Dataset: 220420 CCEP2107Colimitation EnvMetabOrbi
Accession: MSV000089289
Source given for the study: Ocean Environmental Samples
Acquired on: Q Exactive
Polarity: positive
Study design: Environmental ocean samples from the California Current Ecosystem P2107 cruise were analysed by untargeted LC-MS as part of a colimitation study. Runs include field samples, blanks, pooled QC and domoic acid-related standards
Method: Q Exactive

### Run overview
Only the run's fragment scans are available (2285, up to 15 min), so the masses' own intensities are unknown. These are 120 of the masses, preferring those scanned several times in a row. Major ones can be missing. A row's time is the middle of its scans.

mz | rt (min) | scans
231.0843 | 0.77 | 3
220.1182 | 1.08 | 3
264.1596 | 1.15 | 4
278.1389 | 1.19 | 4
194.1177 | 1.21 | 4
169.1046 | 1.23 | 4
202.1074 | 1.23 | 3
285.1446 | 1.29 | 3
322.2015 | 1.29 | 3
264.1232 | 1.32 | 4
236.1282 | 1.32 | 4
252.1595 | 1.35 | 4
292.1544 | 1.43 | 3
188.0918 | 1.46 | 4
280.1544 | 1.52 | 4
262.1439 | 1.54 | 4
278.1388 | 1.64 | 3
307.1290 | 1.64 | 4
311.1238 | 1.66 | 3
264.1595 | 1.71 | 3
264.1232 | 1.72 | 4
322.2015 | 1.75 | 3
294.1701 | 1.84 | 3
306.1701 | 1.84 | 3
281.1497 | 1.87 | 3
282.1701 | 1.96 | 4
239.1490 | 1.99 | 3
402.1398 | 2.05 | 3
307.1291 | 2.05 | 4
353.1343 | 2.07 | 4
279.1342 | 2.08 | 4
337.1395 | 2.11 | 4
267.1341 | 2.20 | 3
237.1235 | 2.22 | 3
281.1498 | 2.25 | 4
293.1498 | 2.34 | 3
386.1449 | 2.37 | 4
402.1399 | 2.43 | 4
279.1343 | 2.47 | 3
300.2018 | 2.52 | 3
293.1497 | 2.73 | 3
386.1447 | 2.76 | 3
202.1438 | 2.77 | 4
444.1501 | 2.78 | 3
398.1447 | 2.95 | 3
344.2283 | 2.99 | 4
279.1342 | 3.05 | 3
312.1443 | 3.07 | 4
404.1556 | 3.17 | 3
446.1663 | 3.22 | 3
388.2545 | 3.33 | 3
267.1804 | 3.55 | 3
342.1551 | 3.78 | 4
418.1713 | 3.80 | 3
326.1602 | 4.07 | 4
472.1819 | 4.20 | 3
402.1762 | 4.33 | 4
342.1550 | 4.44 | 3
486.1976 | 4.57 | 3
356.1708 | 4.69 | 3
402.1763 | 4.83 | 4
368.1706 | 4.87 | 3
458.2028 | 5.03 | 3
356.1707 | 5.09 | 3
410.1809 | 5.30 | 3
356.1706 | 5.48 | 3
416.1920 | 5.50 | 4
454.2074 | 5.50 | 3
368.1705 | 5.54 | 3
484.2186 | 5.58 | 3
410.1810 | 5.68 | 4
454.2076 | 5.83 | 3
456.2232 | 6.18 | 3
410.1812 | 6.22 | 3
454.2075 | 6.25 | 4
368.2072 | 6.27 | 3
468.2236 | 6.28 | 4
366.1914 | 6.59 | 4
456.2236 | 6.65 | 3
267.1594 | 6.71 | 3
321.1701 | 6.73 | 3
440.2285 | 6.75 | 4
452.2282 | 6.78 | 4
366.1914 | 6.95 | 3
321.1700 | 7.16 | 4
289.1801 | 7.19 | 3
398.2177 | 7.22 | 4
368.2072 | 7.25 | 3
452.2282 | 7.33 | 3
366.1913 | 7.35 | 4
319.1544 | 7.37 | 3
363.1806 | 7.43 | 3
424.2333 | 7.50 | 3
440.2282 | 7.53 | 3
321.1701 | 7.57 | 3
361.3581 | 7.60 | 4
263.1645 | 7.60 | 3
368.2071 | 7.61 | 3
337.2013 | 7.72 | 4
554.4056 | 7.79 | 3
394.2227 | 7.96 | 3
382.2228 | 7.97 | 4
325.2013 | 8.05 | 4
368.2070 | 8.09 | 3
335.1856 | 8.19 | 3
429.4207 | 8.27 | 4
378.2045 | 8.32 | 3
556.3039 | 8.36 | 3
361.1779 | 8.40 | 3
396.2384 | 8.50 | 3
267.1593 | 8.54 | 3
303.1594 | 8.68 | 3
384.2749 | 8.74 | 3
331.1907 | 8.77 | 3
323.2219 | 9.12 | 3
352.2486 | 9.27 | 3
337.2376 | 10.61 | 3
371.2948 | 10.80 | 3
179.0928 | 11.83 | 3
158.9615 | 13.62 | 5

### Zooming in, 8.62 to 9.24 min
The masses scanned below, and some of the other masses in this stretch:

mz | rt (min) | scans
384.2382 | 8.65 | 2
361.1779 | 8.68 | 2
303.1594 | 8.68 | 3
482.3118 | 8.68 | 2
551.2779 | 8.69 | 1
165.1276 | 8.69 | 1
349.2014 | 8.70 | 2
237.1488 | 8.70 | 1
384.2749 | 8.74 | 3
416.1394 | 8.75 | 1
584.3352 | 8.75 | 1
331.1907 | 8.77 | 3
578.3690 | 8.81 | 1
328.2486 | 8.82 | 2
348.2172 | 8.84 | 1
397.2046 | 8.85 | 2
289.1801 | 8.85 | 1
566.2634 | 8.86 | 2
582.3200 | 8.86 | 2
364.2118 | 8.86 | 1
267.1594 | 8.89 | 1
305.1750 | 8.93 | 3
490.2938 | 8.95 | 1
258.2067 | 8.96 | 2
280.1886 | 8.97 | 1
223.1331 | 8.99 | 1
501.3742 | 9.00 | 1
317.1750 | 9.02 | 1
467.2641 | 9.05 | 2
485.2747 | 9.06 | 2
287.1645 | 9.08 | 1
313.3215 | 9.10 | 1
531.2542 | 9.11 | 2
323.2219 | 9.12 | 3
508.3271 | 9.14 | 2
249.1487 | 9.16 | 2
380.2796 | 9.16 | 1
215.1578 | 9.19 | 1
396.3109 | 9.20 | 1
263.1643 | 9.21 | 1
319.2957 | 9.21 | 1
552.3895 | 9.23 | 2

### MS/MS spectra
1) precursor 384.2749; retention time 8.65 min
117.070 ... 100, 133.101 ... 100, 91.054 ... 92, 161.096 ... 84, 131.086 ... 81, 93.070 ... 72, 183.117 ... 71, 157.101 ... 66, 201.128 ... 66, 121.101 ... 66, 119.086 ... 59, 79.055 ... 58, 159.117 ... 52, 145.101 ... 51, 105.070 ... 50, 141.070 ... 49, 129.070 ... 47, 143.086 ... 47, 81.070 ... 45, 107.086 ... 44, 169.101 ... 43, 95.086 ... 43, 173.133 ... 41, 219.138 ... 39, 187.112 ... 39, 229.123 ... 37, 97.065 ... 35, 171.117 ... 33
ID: Ion formula C21H38NO5+; adduct and structure open. Estimated probability 0.99.
Peak formulas, by exact mass:
  m/z 201.128 C14H17O+
  m/z 187.112 C13H15O+
  m/z 183.117 C14H15+
  m/z 173.133 C13H17+
  m/z 171.117 C13H15+
  m/z 169.101 C13H13+
  m/z 161.096 C11H13O+
  m/z 159.117 C12H15+
  m/z 157.101 C12H13+
  m/z 145.101 C11H13+
  m/z 143.086 C11H11+
  m/z 141.070 C11H9+
  m/z 133.101 C10H13+
  m/z 131.086 C10H11+
  m/z 129.070 C10H9+
  m/z 121.101 C9H13+
  m/z 119.086 C9H11+
  m/z 117.070 C9H9+
  m/z 107.086 C8H11+
  m/z 105.070 C8H9+
  m/z 97.065 C6H9O+
  m/z 95.086 C7H11+
  m/z 93.070 C7H9+
  m/z 91.054 C7H7+
  m/z 81.070 C6H9+
  m/z 79.055 C6H7+

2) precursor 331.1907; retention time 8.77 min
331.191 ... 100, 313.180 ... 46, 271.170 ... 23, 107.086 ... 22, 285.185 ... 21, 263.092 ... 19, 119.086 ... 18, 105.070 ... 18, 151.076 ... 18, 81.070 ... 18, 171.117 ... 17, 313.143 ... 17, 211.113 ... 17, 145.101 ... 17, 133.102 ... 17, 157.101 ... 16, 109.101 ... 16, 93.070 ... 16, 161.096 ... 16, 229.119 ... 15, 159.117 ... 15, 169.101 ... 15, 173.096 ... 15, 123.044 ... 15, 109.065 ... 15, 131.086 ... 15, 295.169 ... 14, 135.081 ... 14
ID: Ion formula C20H27O4+; adduct and structure open. Estimated probability 1.00.
Peak formulas, by exact mass:
  m/z 331.191 C20H27O4+ (precursor)
  m/z 313.180 C20H25O3+ (H2O lost)
  m/z 295.169 C20H23O2+ (2 H2O lost)
  m/z 285.185 C19H25O2+ (CH2O2 lost)
  m/z 271.170 C18H23O2+ (C2H4O2 lost)
  m/z 211.113 C15H15O+
  m/z 173.096 C12H13O+
  m/z 171.117 C13H15+
  m/z 169.101 C13H13+
  m/z 161.096 C11H13O+
  m/z 159.117 C12H15+
  m/z 157.101 C12H13+
  m/z 151.076 C9H11O2+
  m/z 145.101 C11H13+
  m/z 135.081 C9H11O+
  m/z 133.102 C10H13+
  m/z 131.086 C10H11+
  m/z 123.044 C7H7O2+
  m/z 119.086 C9H11+
  m/z 109.101 C8H13+
  m/z 109.065 C7H9O+
  m/z 107.086 C8H11+
  m/z 105.070 C8H9+
  m/z 93.070 C7H9+
  m/z 81.070 C6H9+

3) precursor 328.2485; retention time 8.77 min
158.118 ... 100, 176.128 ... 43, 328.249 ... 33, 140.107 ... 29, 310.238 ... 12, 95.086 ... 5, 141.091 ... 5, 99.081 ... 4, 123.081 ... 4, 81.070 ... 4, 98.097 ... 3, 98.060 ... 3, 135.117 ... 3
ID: Level 2: C18H33NO4 | [M+H]+ | CC(C)CC1NC(=O)CCCCCCCC(C)OC(=O)CC1O.
Peak formulas, by exact mass:
  m/z 328.249 C18H34NO4+ (precursor)
  m/z 310.238 C18H32NO3+ (H2O lost)
  m/z 176.128 C8H18NO3+
  m/z 158.118 C8H16NO2+
  m/z 140.107 C8H14NO+
  m/z 135.117 C10H15+
  m/z 123.081 C8H11O+

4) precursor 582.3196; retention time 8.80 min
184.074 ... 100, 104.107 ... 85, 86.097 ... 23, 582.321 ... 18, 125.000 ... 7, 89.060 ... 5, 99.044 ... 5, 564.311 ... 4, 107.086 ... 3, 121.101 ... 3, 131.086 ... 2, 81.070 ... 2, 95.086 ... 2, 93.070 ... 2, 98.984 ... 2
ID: Best ion formula, uncertain: C30H49NO8P+. Estimated probability 0.76. Likely class: Glycerophospholipids.
Peak formulas, by exact mass:
  m/z 582.321 C30H49NO8P+ (precursor)
  m/z 184.074 C5H15NO4P+
  m/z 125.000 C2H6O4P+
  m/z 104.107 C5H14NO+
  m/z 99.044 C5H7O2+
  m/z 86.097 C5H12N+

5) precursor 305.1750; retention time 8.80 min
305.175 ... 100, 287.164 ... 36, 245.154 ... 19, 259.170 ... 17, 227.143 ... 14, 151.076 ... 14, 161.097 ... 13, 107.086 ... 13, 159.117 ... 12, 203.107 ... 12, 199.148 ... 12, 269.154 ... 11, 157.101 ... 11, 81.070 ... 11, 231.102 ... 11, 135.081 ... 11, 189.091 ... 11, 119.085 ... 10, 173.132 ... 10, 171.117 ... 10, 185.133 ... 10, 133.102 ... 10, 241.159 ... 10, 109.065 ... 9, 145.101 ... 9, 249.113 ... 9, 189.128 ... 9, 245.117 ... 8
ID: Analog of parthenolide (C=C1C(=O)OC2C1CCC(C)=CCCC1(C)OC21); mass difference +56.0262, +C3H4O. So [M+H]+ of C18H24O4. The scaffold is a hypothesis.
Peak formulas, by exact mass:
  m/z 305.175 C18H25O4+ (precursor)
  m/z 287.164 C18H23O3+ (H2O lost)
  m/z 269.154 C18H21O2+ (2 H2O lost)
  m/z 259.170 C17H23O2+ (CH2O2 lost)
  m/z 245.154 C16H21O2+ (C2H4O2 lost)
  m/z 245.117 C15H17O3+ (C3H8O lost)
  m/z 241.159 C17H21O+ (CH2O2 + H2O lost)
  m/z 231.102 C14H15O3+ (C4H10O lost)
  m/z 227.143 C16H19O+ (C2H6O3 lost)
  m/z 203.107 C13H15O2+
  m/z 189.128 C13H17O+
  m/z 189.091 C12H13O2+
  m/z 185.133 C14H17+
  m/z 171.117 C13H15+
  m/z 161.097 C11H13O+
  m/z 159.117 C12H15+
  m/z 157.101 C12H13+
  m/z 151.076 C9H11O2+
  m/z 145.101 C11H13+
  m/z 135.081 C9H11O+
  m/z 133.102 C10H13+
  m/z 119.085 C9H11+
  m/z 109.065 C7H9O+
  m/z 107.086 C8H11+
  m/z 81.070 C6H9+

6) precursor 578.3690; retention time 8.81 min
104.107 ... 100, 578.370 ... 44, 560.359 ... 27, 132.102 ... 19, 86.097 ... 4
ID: Best ion formula, uncertain: C32H52NO8+. Estimated probability 0.52.
Peak formulas, by exact mass:
  m/z 578.370 C32H52NO8+ (precursor)
  m/z 560.359 C32H50NO7+ (H2O lost)
  m/z 132.102 C6H14NO2+
  m/z 104.107 C5H14NO+

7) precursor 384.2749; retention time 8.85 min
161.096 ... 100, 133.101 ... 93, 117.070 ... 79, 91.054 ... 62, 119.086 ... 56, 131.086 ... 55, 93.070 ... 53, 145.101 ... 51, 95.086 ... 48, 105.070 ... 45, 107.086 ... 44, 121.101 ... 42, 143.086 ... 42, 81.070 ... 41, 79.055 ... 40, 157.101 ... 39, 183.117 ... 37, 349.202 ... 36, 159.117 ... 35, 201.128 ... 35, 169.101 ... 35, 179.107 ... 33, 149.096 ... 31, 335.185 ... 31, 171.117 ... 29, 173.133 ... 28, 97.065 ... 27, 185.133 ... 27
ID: C21H38NO5+; most likely C21H34O5 as [M+NH4]+. No structure assigned. Estimated probability 0.96.
Peak formulas, by exact mass:
  m/z 201.128 C14H17O+
  m/z 185.133 C14H17+
  m/z 183.117 C14H15+
  m/z 179.107 C11H15O2+
  m/z 173.133 C13H17+
  m/z 171.117 C13H15+
  m/z 169.101 C13H13+
  m/z 161.096 C11H13O+
  m/z 159.117 C12H15+
  m/z 157.101 C12H13+
  m/z 149.096 C10H13O+
  m/z 145.101 C11H13+
  m/z 143.086 C11H11+
  m/z 133.101 C10H13+
  m/z 131.086 C10H11+
  m/z 121.101 C9H13+
  m/z 119.086 C9H11+
  m/z 117.070 C9H9+
  m/z 107.086 C8H11+
  m/z 105.070 C8H9+
  m/z 97.065 C6H9O+
  m/z 95.086 C7H11+
  m/z 93.070 C7H9+
  m/z 91.054 C7H7+
  m/z 81.070 C6H9+
  m/z 79.055 C6H7+

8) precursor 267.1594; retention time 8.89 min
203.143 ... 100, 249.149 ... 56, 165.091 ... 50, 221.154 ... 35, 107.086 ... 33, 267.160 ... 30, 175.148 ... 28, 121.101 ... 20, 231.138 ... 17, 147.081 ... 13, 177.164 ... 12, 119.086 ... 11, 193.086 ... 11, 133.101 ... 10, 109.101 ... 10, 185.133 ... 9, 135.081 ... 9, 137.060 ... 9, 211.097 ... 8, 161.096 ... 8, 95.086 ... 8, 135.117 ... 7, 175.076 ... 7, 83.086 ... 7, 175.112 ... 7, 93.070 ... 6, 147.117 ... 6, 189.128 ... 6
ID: Ion formula C15H23O4+; adduct and structure open. Estimated probability 1.00. Likely class: Prenol lipids.
Peak formulas, by exact mass:
  m/z 267.160 C15H23O4+ (precursor)
  m/z 249.149 C15H21O3+ (H2O lost)
  m/z 231.138 C15H19O2+ (2 H2O lost)
  m/z 221.154 C14H21O2+ (CH2O2 lost)
  m/z 211.097 C11H15O4+ (C4H8 lost)
  m/z 203.143 C14H19O+ (CH2O2 + H2O lost)
  m/z 193.086 C11H13O3+ (C4H10O lost)
  m/z 189.128 C13H17O+ (C2H6O3 lost)
  m/z 185.133 C14H17+
  m/z 177.164 C13H21+ (C2H2O4 lost)
  m/z 175.148 C13H19+ (C2H4O4 lost)
  m/z 175.112 C12H15O+ (C3H8O3 lost)
  m/z 165.091 C10H13O2+
  m/z 161.096 C11H13O+
  m/z 147.117 C11H15+
  m/z 147.081 C10H11O+
  m/z 137.060 C8H9O2+
  m/z 135.117 C10H15+
  m/z 135.081 C9H11O+
  m/z 133.101 C10H13+
  m/z 121.101 C9H13+
  m/z 119.086 C9H11+
  m/z 109.101 C8H13+
  m/z 107.086 C8H11+
  m/z 95.086 C7H11+
  m/z 93.070 C7H9+
  m/z 83.086 C6H11+

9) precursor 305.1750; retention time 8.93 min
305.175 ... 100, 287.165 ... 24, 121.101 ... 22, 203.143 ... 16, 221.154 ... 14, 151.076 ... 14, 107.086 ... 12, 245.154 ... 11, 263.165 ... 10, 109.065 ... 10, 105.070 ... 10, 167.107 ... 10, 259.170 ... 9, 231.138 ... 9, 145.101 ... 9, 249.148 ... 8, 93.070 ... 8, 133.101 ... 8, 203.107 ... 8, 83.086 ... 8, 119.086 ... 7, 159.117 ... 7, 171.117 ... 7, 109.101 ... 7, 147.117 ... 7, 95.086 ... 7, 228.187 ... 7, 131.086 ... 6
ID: Ion formula C18H25O4+; adduct and structure open. Estimated probability 1.00.
Peak formulas, by exact mass:
  m/z 305.175 C18H25O4+ (precursor)
  m/z 287.165 C18H23O3+ (H2O lost)
  m/z 263.165 C16H23O3+ (C2H2O lost)
  m/z 259.170 C17H23O2+ (CH2O2 lost)
  m/z 249.148 C15H21O3+ (C3H4O lost)
  m/z 245.154 C16H21O2+ (C2H4O2 lost)
  m/z 231.138 C15H19O2+ (C3H6O2 lost)
  m/z 221.154 C14H21O2+ (C4H4O2 lost)
  m/z 203.143 C14H19O+
  m/z 203.107 C13H15O2+
  m/z 171.117 C13H15+
  m/z 167.107 C10H15O2+
  m/z 159.117 C12H15+
  m/z 151.076 C9H11O2+
  m/z 147.117 C11H15+
  m/z 145.101 C11H13+
  m/z 133.101 C10H13+
  m/z 131.086 C10H11+
  m/z 121.101 C9H13+
  m/z 119.086 C9H11+
  m/z 109.101 C8H13+
  m/z 109.065 C7H9O+
  m/z 107.086 C8H11+
  m/z 105.070 C8H9+
  m/z 95.086 C7H11+
  m/z 93.070 C7H9+
  m/z 83.086 C6H11+

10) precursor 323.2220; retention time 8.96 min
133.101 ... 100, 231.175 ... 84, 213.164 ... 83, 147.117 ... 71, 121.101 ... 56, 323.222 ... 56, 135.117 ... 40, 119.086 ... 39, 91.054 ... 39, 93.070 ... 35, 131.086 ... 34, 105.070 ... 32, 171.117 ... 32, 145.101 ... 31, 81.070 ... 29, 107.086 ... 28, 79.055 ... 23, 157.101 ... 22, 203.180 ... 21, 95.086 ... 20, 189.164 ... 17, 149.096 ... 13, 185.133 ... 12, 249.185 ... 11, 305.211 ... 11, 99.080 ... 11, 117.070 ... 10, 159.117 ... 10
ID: Ion formula C19H31O4+; adduct and structure open. Estimated probability 1.00.
Peak formulas, by exact mass:
  m/z 323.222 C19H31O4+ (precursor)
  m/z 305.211 C19H29O3+ (H2O lost)
  m/z 249.185 C16H25O2+ (C3H6O2 lost)
  m/z 231.175 C16H23O+ (C3H8O3 lost)
  m/z 213.164 C16H21+
  m/z 203.180 C15H23+
  m/z 189.164 C14H21+
  m/z 171.117 C13H15+
  m/z 159.117 C12H15+
  m/z 157.101 C12H13+
  m/z 149.096 C10H13O+
  m/z 147.117 C11H15+
  m/z 145.101 C11H13+
  m/z 135.117 C10H15+
  m/z 133.101 C10H13+
  m/z 131.086 C10H11+
  m/z 121.101 C9H13+
  m/z 119.086 C9H11+
  m/z 117.070 C9H9+
  m/z 107.086 C8H11+
  m/z 105.070 C8H9+
  m/z 99.080 C6H11O+
  m/z 95.086 C7H11+
  m/z 93.070 C7H9+
  m/z 91.054 C7H7+
  m/z 81.070 C6H9+
  m/z 79.055 C6H7+

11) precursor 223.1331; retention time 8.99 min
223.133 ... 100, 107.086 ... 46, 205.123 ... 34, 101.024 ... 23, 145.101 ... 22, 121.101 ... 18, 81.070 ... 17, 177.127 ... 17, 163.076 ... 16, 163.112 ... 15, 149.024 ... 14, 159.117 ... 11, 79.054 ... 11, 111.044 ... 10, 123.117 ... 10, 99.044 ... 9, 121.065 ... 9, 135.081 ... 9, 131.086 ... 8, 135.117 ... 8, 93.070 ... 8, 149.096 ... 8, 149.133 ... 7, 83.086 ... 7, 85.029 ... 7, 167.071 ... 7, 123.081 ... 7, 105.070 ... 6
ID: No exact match. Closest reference: parthenolide, C=C1C(=O)OC2C1CCC(C)=CCCC1(C)OC21 ([M+H]+ 249.1485), shifted by -26.0157 (-C2H2). Ion C13H19O3+, neutral C13H18O3. The formula is firmer than the structure.
Peak formulas, by exact mass:
  m/z 223.133 C13H19O3+ (precursor)
  m/z 205.123 C13H17O2+ (H2O lost)
  m/z 177.127 C12H17O+ (CH2O2 lost)
  m/z 163.112 C11H15O+ (C2H4O2 lost)
  m/z 163.076 C10H11O2+ (C3H8O lost)
  m/z 159.117 C12H15+ (CH2O2 + H2O lost)
  m/z 149.133 C11H17+ (C2H2O3 lost)
  m/z 149.096 C10H13O+ (C3H6O2 lost)
  m/z 145.101 C11H13+ (C2H6O3 lost)
  m/z 135.117 C10H15+ (C3H4O3 lost)
  m/z 135.081 C9H11O+ (C4H8O2 lost)
  m/z 131.086 C10H11+ (C3H8O3 lost)
  m/z 123.081 C8H11O+
  m/z 121.101 C9H13+
  m/z 121.065 C8H9O+
  m/z 111.044 C6H7O2+
  m/z 107.086 C8H11+
  m/z 105.070 C8H9+
  m/z 93.070 C7H9+
  m/z 83.086 C6H11+
  m/z 81.070 C6H9+
  m/z 79.054 C6H7+

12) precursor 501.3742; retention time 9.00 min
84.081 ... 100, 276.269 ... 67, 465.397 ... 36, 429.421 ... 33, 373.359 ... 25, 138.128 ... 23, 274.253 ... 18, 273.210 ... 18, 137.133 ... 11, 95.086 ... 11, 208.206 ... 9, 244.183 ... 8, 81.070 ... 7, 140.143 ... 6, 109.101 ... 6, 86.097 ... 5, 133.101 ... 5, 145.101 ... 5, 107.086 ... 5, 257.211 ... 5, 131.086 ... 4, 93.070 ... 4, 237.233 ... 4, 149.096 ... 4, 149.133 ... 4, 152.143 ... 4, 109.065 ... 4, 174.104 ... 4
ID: Mass differences fit HCl to 465.397. By mass alone: 140.143 C9H18N+, 138.128 C9H16N+, 137.133 C10H17+, 109.101 C8H13+, 95.086 C7H11+, 84.081 C5H10N+, 81.070 C6H9+.

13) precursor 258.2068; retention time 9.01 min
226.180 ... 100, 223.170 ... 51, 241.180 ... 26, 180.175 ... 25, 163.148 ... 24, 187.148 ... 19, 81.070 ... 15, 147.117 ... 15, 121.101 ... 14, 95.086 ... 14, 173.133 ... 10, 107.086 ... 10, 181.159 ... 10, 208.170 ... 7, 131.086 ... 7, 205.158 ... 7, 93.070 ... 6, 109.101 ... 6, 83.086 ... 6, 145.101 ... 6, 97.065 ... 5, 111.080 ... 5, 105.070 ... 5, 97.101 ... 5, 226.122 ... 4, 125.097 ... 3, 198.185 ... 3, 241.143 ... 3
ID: Ion formula C14H28NO3+; adduct and structure open. Estimated probability 1.00.
Peak formulas, by exact mass:
  m/z 241.180 C14H25O3+ (NH3 lost)
  m/z 226.180 C13H24NO2+ (CH4O lost)
  m/z 223.170 C14H23O2+ (H2O + NH3 lost)
  m/z 208.170 C13H22NO+
  m/z 205.158 C14H21O+ (2 H2O + NH3 lost)
  m/z 187.148 C14H19+
  m/z 181.159 C12H21O+ (C2H7NO2 lost)
  m/z 180.175 C12H22N+ (C2H6O3 lost)
  m/z 173.133 C13H17+
  m/z 163.148 C12H19+
  m/z 147.117 C11H15+
  m/z 145.101 C11H13+
  m/z 131.086 C10H11+
  m/z 121.101 C9H13+
  m/z 111.080 C7H11O+
  m/z 109.101 C8H13+
  m/z 107.086 C8H11+
  m/z 105.070 C8H9+
  m/z 97.101 C7H13+
  m/z 97.065 C6H9O+
  m/z 95.086 C7H11+
  m/z 93.070 C7H9+
  m/z 83.086 C6H11+
  m/z 81.070 C6H9+

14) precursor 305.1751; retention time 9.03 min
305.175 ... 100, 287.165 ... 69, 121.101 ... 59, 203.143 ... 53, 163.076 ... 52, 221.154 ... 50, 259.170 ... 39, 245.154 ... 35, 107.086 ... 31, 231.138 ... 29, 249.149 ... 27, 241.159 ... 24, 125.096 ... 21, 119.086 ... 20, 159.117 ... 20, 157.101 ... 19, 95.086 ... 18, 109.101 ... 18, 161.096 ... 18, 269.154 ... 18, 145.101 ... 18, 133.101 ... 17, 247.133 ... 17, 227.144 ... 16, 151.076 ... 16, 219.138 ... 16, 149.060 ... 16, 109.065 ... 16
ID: Ion formula C18H25O4+; adduct and structure open. Estimated probability 1.00.
Peak formulas, by exact mass:
  m/z 305.175 C18H25O4+ (precursor)
  m/z 287.165 C18H23O3+ (H2O lost)
  m/z 269.154 C18H21O2+ (2 H2O lost)
  m/z 259.170 C17H23O2+ (CH2O2 lost)
  m/z 249.149 C15H21O3+ (C3H4O lost)
  m/z 247.133 C15H19O3+ (C3H6O lost)
  m/z 245.154 C16H21O2+ (C2H4O2 lost)
  m/z 241.159 C17H21O+ (CH2O2 + H2O lost)
  m/z 231.138 C15H19O2+ (C3H6O2 lost)
  m/z 227.144 C16H19O+ (C2H6O3 lost)
  m/z 221.154 C14H21O2+ (C4H4O2 lost)
  m/z 219.138 C14H19O2+ (C4H6O2 lost)
  m/z 203.143 C14H19O+
  m/z 163.076 C10H11O2+
  m/z 161.096 C11H13O+
  m/z 159.117 C12H15+
  m/z 157.101 C12H13+
  m/z 151.076 C9H11O2+
  m/z 149.060 C9H9O2+
  m/z 145.101 C11H13+
  m/z 133.101 C10H13+
  m/z 125.096 C8H13O+
  m/z 121.101 C9H13+
  m/z 119.086 C9H11+
  m/z 109.101 C8H13+
  m/z 109.065 C7H9O+
  m/z 107.086 C8H11+
  m/z 95.086 C7H11+

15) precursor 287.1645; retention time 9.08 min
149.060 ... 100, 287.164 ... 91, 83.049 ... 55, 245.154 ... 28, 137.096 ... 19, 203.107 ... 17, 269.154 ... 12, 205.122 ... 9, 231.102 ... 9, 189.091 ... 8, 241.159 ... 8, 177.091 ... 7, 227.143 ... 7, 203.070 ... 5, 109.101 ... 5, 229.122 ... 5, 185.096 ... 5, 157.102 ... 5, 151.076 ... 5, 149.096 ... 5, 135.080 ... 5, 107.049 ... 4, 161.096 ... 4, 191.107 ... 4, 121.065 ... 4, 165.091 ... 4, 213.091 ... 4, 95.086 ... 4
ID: Ion formula C18H23O3+; adduct and structure open. Estimated probability 1.00.
Peak formulas, by exact mass:
  m/z 287.164 C18H23O3+ (precursor)
  m/z 269.154 C18H21O2+ (H2O lost)
  m/z 245.154 C16H21O2+ (C2H2O lost)
  m/z 241.159 C17H21O+ (CH2O2 lost)
  m/z 231.102 C14H15O3+ (C4H8 lost)
  m/z 229.122 C15H17O2+ (C3H6O lost)
  m/z 227.143 C16H19O+ (C2H4O2 lost)
  m/z 205.122 C13H17O2+ (C5H6O lost)
  m/z 203.107 C13H15O2+ (C5H8O lost)
  m/z 203.070 C12H11O3+ (C6H12 lost)
  m/z 191.107 C12H15O2+ (C6H8O lost)
  m/z 189.091 C12H13O2+ (C6H10O lost)
  m/z 185.096 C13H13O+
  m/z 177.091 C11H13O2+
  m/z 161.096 C11H13O+
  m/z 157.102 C12H13+
  m/z 151.076 C9H11O2+
  m/z 149.096 C10H13O+
  m/z 149.060 C9H9O2+
  m/z 137.096 C9H13O+
  m/z 135.080 C9H11O+
  m/z 121.065 C8H9O+
  m/z 109.101 C8H13+
  m/z 107.049 C7H7O+
  m/z 83.049 C5H7O+

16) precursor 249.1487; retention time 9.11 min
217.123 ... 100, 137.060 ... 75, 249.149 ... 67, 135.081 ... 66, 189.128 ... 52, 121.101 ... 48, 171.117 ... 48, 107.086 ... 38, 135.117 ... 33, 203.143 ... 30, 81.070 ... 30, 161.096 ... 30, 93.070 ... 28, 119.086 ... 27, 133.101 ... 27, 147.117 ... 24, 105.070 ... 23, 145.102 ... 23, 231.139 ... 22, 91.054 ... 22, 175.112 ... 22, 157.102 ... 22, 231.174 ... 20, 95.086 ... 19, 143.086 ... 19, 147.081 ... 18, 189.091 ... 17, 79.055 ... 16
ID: Ion formula C15H21O3+; adduct and structure open. Estimated probability 1.00. Likely class: Prenol lipids.
Peak formulas, by exact mass:
  m/z 249.149 C15H21O3+ (precursor)
  m/z 231.139 C15H19O2+ (H2O lost)
  m/z 217.123 C14H17O2+ (CH4O lost)
  m/z 203.143 C14H19O+ (CH2O2 lost)
  m/z 189.128 C13H17O+ (C2H4O2 lost)
  m/z 189.091 C12H13O2+ (C3H8O lost)
  m/z 175.112 C12H15O+ (C3H6O2 lost)
  m/z 171.117 C13H15+ (C2H6O3 lost)
  m/z 161.096 C11H13O+ (C4H8O2 lost)
  m/z 157.102 C12H13+ (C3H8O3 lost)
  m/z 147.117 C11H15+
  m/z 147.081 C10H11O+
  m/z 145.102 C11H13+
  m/z 143.086 C11H11+
  m/z 137.060 C8H9O2+
  m/z 135.117 C10H15+
  m/z 135.081 C9H11O+
  m/z 133.101 C10H13+
  m/z 121.101 C9H13+
  m/z 119.086 C9H11+
  m/z 107.086 C8H11+
  m/z 105.070 C8H9+
  m/z 95.086 C7H11+
  m/z 93.070 C7H9+
  m/z 91.054 C7H7+
  m/z 81.070 C6H9+
  m/z 79.055 C6H7+

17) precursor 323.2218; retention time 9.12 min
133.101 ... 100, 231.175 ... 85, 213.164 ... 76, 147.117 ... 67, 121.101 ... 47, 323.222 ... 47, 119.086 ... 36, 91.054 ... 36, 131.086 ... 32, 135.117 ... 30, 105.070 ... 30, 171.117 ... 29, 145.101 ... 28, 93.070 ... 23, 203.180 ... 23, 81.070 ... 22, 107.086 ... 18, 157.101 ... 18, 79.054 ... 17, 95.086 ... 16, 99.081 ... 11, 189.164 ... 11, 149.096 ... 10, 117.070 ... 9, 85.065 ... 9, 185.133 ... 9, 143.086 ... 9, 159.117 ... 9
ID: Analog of Dihydrotestosterone (CC12CCC3C(CCC4CC(=O)CCC43C)C1CCC2O); mass difference +31.9898, +O2. Formula C19H30O4, [M+H]+. The formula is firmer than the structure.
Peak formulas, by exact mass:
  m/z 323.222 C19H31O4+ (precursor)
  m/z 213.164 C16H21+
  m/z 203.180 C15H23+
  m/z 189.164 C14H21+
  m/z 171.117 C13H15+
  m/z 159.117 C12H15+
  m/z 157.101 C12H13+
  m/z 147.117 C11H15+
  m/z 145.101 C11H13+
  m/z 143.086 C11H11+
  m/z 135.117 C10H15+
  m/z 133.101 C10H13+
  m/z 131.086 C10H11+
  m/z 121.101 C9H13+
  m/z 119.086 C9H11+
  m/z 117.070 C9H9+
  m/z 107.086 C8H11+
  m/z 105.070 C8H9+
  m/z 99.081 C6H11O+
  m/z 95.086 C7H11+
  m/z 93.070 C7H9+
  m/z 91.054 C7H7+
  m/z 85.065 C5H9O+
  m/z 81.070 C6H9+
  m/z 79.054 C6H7+

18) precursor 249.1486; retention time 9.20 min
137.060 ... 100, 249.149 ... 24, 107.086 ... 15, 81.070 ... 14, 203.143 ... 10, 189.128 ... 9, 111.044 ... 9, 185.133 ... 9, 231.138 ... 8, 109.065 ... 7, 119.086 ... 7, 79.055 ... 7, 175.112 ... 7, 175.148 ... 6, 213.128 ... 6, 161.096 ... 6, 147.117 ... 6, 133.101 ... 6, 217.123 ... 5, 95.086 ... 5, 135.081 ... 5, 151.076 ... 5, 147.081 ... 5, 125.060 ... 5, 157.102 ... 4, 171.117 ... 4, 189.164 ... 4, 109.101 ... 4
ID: C15H21O3+; most likely C15H20O3 as [M+H]+. No structure assigned. Estimated probability 0.80.
Peak formulas, by exact mass:
  m/z 249.149 C15H21O3+ (precursor)
  m/z 231.138 C15H19O2+ (H2O lost)
  m/z 217.123 C14H17O2+ (CH4O lost)
  m/z 213.128 C15H17O+ (2 H2O lost)
  m/z 203.143 C14H19O+ (CH2O2 lost)
  m/z 189.128 C13H17O+ (C2H4O2 lost)
  m/z 185.133 C14H17+ (CH2O2 + H2O lost)
  m/z 175.148 C13H19+ (C2H2O3 lost)
  m/z 175.112 C12H15O+ (C3H6O2 lost)
  m/z 171.117 C13H15+ (C2H6O3 lost)
  m/z 161.096 C11H13O+ (C4H8O2 lost)
  m/z 157.102 C12H13+ (C3H8O3 lost)
  m/z 151.076 C9H11O2+ (C6H10O lost)
  m/z 147.117 C11H15+
  m/z 147.081 C10H11O+
  m/z 137.060 C8H9O2+
  m/z 135.081 C9H11O+
  m/z 133.101 C10H13+
  m/z 125.060 C7H9O2+
  m/z 119.086 C9H11+
  m/z 111.044 C6H7O2+
  m/z 109.101 C8H13+
  m/z 109.065 C7H9O+
  m/z 107.086 C8H11+
  m/z 95.086 C7H11+
  m/z 81.070 C6H9+
  m/z 79.055 C6H7+

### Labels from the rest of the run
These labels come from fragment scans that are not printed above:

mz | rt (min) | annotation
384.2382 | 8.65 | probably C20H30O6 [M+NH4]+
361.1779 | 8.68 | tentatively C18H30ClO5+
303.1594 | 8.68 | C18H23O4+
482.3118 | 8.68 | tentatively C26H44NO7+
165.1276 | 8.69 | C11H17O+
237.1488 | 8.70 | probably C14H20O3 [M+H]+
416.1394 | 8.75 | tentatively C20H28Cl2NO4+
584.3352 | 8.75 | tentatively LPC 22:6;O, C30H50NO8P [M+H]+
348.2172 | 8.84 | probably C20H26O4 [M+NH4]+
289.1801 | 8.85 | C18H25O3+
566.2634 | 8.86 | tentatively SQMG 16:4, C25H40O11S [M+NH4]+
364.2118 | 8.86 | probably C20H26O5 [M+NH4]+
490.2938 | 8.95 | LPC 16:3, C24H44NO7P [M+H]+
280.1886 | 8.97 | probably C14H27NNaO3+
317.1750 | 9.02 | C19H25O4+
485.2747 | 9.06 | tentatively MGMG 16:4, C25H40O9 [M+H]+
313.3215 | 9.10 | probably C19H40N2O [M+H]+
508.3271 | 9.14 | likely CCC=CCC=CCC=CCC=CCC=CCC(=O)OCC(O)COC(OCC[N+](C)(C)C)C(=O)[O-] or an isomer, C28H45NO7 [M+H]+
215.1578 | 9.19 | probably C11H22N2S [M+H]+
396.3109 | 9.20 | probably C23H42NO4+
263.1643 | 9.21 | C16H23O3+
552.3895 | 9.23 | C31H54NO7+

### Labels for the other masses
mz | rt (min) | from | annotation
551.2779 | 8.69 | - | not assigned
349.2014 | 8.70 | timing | probably [M+H-H2O]+ of the molecule that gives 384.2382 (C20H30O6)
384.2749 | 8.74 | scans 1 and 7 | probably C21H34O5 [M+NH4]+
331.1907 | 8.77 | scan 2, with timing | probably [M+H]+ of the molecule that gives 348.2172 (C20H26O4)
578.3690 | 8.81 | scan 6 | tentatively C32H52NO8+
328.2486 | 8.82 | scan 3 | putatively CC(C)CC1NC(=O)CCCCCCCC(C)OC(=O)CC1O, C18H33NO4 [M+H]+
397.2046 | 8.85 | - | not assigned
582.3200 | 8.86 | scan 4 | tentatively C30H49NO8P+
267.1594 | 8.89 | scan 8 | C15H23O4+
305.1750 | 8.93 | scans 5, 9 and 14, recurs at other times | probably C18H24O4 [M+H]+ (perhaps background, or a peak's tail)
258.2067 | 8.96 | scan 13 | C14H28NO3+
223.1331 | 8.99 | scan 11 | probably C13H18O3 [M+H]+
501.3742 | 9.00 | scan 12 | not assigned
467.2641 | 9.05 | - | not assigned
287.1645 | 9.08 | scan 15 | C18H23O3+
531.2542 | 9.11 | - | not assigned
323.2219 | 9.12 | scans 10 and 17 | probably C19H30O4 [M+H]+
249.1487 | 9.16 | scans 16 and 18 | probably C15H20O3 [M+H]+
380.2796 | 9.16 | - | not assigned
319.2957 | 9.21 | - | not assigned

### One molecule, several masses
- At 8.65 min, 2 masses probably come from one molecule, C20H30O6: 384.2382 [M+NH4]+ and 349.2014 [M+H-H2O]+.
- At 8.84 min, 2 masses probably come from one molecule, C20H26O4: 348.2172 [M+NH4]+ and 331.1907 [M+H]+.